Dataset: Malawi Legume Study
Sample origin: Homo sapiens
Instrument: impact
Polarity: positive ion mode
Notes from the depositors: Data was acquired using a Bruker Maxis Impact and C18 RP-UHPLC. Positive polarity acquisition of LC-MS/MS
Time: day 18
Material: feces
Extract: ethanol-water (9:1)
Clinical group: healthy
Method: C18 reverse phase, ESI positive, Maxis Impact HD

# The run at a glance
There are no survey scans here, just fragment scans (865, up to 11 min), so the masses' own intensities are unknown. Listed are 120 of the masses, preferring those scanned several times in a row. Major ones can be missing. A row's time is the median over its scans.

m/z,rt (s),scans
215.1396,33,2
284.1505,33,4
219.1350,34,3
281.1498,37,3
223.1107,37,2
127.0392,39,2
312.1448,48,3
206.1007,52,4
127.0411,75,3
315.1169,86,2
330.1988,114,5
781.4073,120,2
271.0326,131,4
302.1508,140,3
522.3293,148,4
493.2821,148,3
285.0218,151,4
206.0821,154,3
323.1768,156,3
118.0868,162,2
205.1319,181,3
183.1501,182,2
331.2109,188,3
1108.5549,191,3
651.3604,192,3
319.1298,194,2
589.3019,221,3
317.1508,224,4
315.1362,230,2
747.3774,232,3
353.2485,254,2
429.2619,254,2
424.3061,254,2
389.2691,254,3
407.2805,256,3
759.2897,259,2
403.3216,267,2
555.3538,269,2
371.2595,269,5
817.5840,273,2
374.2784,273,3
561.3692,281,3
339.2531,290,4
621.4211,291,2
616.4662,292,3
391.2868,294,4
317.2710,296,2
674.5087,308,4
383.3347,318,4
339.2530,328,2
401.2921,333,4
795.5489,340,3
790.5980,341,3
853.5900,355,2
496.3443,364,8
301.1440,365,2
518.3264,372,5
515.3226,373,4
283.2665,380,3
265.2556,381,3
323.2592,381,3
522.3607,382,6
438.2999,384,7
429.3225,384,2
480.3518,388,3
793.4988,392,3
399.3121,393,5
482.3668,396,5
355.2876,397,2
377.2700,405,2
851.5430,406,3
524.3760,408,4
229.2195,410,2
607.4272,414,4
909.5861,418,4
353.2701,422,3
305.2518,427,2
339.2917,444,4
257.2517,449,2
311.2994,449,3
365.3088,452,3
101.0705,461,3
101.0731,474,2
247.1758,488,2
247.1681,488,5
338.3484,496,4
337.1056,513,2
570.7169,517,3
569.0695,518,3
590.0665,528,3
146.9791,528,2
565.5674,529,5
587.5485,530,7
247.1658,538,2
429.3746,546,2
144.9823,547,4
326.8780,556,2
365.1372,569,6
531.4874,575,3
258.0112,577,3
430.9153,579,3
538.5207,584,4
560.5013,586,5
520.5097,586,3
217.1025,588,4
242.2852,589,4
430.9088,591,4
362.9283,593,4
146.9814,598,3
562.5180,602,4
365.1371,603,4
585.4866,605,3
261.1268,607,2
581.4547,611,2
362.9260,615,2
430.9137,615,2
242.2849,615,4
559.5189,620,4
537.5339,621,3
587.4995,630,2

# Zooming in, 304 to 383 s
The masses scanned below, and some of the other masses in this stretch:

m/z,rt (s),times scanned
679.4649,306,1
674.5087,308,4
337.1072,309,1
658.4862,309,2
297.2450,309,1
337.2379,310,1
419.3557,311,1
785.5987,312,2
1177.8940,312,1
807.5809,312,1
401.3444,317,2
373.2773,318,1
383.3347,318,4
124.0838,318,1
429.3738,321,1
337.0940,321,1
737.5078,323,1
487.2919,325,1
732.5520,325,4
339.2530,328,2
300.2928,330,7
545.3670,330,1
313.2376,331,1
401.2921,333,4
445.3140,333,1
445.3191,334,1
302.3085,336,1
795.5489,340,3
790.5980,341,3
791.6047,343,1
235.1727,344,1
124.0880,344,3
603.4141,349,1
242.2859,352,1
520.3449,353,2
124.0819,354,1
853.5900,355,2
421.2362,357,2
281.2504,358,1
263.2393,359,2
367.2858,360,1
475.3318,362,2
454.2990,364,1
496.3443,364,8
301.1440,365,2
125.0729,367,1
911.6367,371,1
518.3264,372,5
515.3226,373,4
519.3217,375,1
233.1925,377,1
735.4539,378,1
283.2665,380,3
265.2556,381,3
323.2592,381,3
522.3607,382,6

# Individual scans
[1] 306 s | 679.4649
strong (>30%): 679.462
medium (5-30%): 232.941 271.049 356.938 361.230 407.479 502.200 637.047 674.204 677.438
Ion formula probably C33H68NaO12+. Another ion of the same compound would help confirm this.

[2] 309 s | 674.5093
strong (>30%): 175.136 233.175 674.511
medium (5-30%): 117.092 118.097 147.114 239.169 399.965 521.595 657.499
Ion formula probably C33H72NO12+. This scan alone may not settle the call.

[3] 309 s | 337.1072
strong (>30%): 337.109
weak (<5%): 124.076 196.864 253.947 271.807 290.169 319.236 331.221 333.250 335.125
Composition C20H17O5+; not identified further. This scan alone may not settle the call.

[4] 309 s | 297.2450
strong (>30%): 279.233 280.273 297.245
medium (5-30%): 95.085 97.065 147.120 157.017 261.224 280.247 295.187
Ion formula probably C18H33O3+.
Peak assignments: m/z 95.085 C7H11+; m/z 97.065 C6H9O+; m/z 279.233 C18H31O2+ loss of H2O

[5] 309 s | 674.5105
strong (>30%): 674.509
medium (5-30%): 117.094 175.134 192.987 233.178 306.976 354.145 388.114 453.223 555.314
Ion formula probably C33H72NO12+. This scan alone may not settle the call.

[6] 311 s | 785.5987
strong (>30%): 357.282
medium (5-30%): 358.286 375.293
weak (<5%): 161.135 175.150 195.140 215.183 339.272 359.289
Composition C48H81O8+; not identified further. This scan alone may not settle the call.

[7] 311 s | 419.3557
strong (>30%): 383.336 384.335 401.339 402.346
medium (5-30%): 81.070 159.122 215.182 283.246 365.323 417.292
Ion formula probably C24H51O3S+.

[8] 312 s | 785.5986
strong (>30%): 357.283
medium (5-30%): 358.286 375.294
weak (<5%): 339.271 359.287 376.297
Composition C48H81O8+; not identified further. This scan alone may not settle the call. Much of the strong signal is not assigned to this ion.

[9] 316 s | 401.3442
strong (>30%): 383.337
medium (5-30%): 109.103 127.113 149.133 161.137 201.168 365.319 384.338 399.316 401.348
C27H45O2+; most likely C27H44O2 as [M+H]+. No structure assigned.

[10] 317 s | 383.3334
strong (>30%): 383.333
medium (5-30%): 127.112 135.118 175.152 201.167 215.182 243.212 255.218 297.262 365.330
Composition C27H43O+; not identified further. This scan alone may not settle the call.

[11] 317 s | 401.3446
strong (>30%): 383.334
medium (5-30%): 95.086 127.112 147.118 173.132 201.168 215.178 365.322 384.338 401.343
Composition C27H45O2+; not identified further. This scan alone may not settle the call.
Peak assignments: m/z 95.086 C7H11+; m/z 127.112 C8H15O+; m/z 147.118 C11H15+; m/z 173.132 C13H17+; m/z 215.178 C16H23+ loss of C11H22O2; m/z 365.322 C27H41+ loss of 2 H2O; m/z 383.334 C27H43O+ loss of H2O; m/z 401.343 C27H45O2+ precursor
Structure candidates, most likely first: 20,22-dihydroxycholesterol, CC(C)CCC(O)C(C)(O)C1CCC2C3CC=C4CC(O)CCC4(C)C3CCC21C as [M+H-H2O]+ 0.08; alfacalcidol, C=C1C(=CC=C2CCCC3(C)C2CCC3C(C)CCCC(C)C)CC(O)CC1O as [M+H]+ 0.07; 7alpha,25-dihydroxycholesterol, CC(CCCC(C)(C)O)C1CCC2C3C(O)C=C4CC(O)CCC4(C)C3CCC12C as [M+H-H2O]+ 0.06; 24-oxocholesterol (LMST01010133), CC(C)C(=O)CCC(C)C1CCC2C3CC=C4CC(O)CCC4(C)C3CCC12C as [M+H]+ 0.03; other 0.76

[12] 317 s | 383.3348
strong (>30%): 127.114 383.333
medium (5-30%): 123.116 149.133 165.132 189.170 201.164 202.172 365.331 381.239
By mass alone: 149.133 C11H17+. Formula: undetermined. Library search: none.

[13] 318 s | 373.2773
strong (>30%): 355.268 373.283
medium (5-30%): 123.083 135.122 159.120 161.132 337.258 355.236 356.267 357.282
Composition C24H37O3+; not identified further. This scan alone may not settle the call.

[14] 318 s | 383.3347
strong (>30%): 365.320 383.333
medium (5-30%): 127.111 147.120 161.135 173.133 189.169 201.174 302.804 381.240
By mass alone: 173.133 C13H17+. Formula: undetermined. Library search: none.

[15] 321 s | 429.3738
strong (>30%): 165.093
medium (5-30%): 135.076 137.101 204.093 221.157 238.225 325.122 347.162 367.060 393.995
Ion formula probably C29H49O2+. Much of the strong signal is not assigned to this ion.

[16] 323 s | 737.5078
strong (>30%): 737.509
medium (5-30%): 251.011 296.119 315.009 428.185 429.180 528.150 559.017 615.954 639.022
Ion formula probably C36H74NaO13+. Another ion of the same compound would help confirm this.

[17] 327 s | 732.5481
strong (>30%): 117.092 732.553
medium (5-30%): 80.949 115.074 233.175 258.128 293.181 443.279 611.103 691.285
Ion formula probably C36H78NO13+. This scan alone may not settle the call.

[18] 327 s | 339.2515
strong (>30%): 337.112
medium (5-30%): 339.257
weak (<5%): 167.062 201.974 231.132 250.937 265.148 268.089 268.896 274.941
Ion formula probably C18H36NaO4+. This scan alone may not settle the call. Much of the strong signal is not assigned to this ion.

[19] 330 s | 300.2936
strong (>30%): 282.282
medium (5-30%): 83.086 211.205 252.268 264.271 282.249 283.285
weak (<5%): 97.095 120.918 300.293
Neutral losses: H2O to 282.282, 2 H2O to 264.271. By mass alone: 83.086 C6H11+. Formula: undetermined. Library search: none.

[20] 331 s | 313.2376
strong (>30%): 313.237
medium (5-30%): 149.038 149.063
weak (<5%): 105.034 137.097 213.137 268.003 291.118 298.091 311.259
Ion formula probably C18H33O4+. This scan alone may not settle the call.

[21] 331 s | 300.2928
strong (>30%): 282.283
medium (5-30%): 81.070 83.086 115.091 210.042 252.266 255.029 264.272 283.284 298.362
Neutral losses: H2O to 282.283. By mass alone: 83.086 C6H11+, 81.070 C6H9+. Formula: undetermined. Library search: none.

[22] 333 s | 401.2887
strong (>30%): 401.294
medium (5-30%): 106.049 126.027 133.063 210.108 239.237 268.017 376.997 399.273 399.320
Neutral losses: C6H10O5 to 239.237. By mass alone: 106.049 C3H8NO3+. Formula: undetermined. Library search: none.

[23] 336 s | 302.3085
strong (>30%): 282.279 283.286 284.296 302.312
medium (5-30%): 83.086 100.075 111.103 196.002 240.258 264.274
Neutral losses: H2O to 284.296. By mass alone: 83.086 C6H11+. Formula: undetermined. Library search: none.

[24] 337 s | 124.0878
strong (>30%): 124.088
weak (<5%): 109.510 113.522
Ion formula probably C6H10N3+. This scan alone may not settle the call.

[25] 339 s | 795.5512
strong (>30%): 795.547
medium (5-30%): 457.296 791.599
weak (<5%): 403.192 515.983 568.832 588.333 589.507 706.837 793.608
Ion formula probably C39H80NaO14+. Another ion of the same compound would help confirm this.

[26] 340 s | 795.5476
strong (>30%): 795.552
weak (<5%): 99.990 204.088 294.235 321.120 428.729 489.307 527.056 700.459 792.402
Ion formula probably C39H80NaO14+. Another ion of the same compound would help confirm this.

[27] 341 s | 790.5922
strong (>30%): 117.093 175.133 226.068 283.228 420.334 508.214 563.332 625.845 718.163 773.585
Ion formula probably C39H84NO14+. Another ion of the same compound would help confirm this. Much of the strong signal is not assigned to this ion.

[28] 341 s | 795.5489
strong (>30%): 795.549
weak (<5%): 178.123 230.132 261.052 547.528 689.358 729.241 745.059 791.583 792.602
Ion formula probably C39H80NaO14+. Another ion of the same compound would help confirm this.

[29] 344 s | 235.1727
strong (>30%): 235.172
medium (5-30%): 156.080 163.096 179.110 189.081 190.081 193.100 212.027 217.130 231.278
Neutral losses: C4H8 to 179.110. Formula: undetermined. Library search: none.

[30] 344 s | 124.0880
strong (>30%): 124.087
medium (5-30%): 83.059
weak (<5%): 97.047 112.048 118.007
Ion formula probably C6H10N3+. This scan alone may not settle the call.

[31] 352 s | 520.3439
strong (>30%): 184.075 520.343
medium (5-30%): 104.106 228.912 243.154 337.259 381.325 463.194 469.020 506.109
Composition C26H51NO7P+; not identified further. This scan alone may not settle the call.

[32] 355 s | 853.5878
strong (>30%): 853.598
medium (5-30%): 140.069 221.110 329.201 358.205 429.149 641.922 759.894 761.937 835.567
Composition C42H86NaO15+; not identified further. Another ion of the same compound would help confirm this.

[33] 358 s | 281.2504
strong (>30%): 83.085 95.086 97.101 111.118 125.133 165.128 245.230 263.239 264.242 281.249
A weak lead: FA 18:2, C18H32O2, [M+H]+.
Peak assignments: m/z 83.085 C6H11+ loss of C12H22O2; m/z 95.086 C7H11+ loss of C11H22O2; m/z 97.101 C7H13+ loss of C11H20O2; m/z 111.118 C8H15+ loss of C10H18O2; m/z 125.133 C9H17+ loss of C9H16O2; m/z 165.128 C11H17O+ loss of C7H16O; m/z 263.239 C18H31O+ loss of H2O; m/z 281.249 C18H33O2+ precursor

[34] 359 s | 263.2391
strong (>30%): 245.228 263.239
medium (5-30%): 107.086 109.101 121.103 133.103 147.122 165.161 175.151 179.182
Elutes with scan 33, and together they fit one molecule, C18H32O2, as [M+H]+ there and [M+H-H2O]+ here. So this ion is probably C18H31O+.

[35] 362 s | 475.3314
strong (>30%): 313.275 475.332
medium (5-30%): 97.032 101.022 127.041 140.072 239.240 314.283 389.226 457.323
Neutral losses: H2O to 457.323. By mass alone: 140.072 C7H10NO2+. Formula: undetermined. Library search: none.

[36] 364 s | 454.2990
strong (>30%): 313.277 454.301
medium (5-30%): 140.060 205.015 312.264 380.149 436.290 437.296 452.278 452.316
Ion formula probably C28H40NO4+. This scan alone may not settle the call.

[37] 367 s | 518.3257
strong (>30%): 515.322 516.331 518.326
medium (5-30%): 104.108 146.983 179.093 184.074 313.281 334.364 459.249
Composition C24H50NNaO7P+; not identified further. This scan alone may not settle the call. Much of the strong signal is not assigned to this ion.

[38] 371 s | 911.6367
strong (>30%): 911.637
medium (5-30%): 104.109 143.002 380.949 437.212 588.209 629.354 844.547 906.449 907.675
Composition C45H92NaO16+; not identified further. Another ion of the same compound would help confirm this.

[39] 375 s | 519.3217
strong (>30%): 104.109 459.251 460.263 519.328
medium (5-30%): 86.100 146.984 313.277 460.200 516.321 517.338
Ion formula probably C24H50NNaO7P+. What was isolated is the M+1 isotope of that ion.

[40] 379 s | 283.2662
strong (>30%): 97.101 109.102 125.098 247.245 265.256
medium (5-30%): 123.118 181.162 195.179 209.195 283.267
Neutral losses: H2O to 265.256, 2 H2O to 247.245. By mass alone: 123.118 C9H15+, 109.102 C8H13+. Formula: undetermined. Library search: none.

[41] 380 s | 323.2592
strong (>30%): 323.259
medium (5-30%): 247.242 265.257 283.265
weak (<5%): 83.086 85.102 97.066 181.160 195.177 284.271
Ion formula probably C20H35O3+.
Peak assignments: m/z 83.086 C6H11+; m/z 85.102 C6H13+; m/z 247.242 C18H31+ loss of C2H4O3; m/z 323.259 C20H35O3+ precursor

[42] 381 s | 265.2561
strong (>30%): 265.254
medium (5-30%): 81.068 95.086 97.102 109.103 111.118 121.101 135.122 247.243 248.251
Formula: undetermined. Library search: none.

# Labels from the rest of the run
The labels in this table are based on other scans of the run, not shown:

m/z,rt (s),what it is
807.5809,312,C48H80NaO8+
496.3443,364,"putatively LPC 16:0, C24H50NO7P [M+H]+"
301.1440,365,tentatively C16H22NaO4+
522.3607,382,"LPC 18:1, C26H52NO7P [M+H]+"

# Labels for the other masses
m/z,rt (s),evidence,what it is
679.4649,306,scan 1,tentatively C33H68NaO12+
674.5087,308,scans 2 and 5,tentatively C33H72NO12+
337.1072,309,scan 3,probably C20H17O5+
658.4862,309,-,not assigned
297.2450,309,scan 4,tentatively C18H33O3+
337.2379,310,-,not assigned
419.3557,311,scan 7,tentatively C24H51O3S+
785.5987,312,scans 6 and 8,probably C48H81O8+
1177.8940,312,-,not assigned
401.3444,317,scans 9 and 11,probably C27H44O2 [M+H]+
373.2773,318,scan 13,probably C24H37O3+
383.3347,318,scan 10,probably C27H43O+
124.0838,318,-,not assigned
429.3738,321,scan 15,tentatively C29H49O2+ (the spectrum may be mixed)
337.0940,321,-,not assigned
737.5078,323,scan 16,tentatively C36H74NaO13+
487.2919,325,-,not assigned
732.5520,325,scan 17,tentatively C36H78NO13+
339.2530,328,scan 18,tentatively C18H36NaO4+ (the spectrum may be mixed)
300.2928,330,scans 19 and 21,not assigned
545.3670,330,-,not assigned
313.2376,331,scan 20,tentatively C18H33O4+
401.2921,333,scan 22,not assigned
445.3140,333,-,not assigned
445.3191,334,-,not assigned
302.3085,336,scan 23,not assigned
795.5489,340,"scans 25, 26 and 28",tentatively C39H80NaO14+
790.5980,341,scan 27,tentatively C39H84NO14+ (the spectrum may be mixed)
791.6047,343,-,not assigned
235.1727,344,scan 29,not assigned
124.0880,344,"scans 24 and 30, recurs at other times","tentatively C6H10N3+ (perhaps background, or a peak's tail)"
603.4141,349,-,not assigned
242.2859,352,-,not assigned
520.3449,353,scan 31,probably C26H51NO7P+
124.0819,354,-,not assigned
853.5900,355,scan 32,probably C42H86NaO15+
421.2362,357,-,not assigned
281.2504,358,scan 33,"tentatively FA 18:2, C18H32O2 [M+H]+"
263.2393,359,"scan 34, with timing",probably [M+H-H2O]+ of the molecule that gives 281.2504 (tentatively FA 18:2)
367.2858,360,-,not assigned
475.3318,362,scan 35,not assigned
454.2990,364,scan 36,tentatively C28H40NO4+
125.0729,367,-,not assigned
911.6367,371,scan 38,probably C45H92NaO16+
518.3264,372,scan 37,probably C24H50NNaO7P+ (the spectrum may be mixed)
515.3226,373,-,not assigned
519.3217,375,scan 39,perhaps an isotope peak of C24H50NNaO7P+
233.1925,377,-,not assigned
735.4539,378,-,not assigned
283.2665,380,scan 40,not assigned
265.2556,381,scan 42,not assigned
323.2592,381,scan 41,tentatively C20H35O3+

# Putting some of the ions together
- At 358 s, 2 masses probably come from one molecule, tentatively FA 18:2 (C18H32O2): 281.2504 [M+H]+ and 263.2393 [M+H-H2O]+.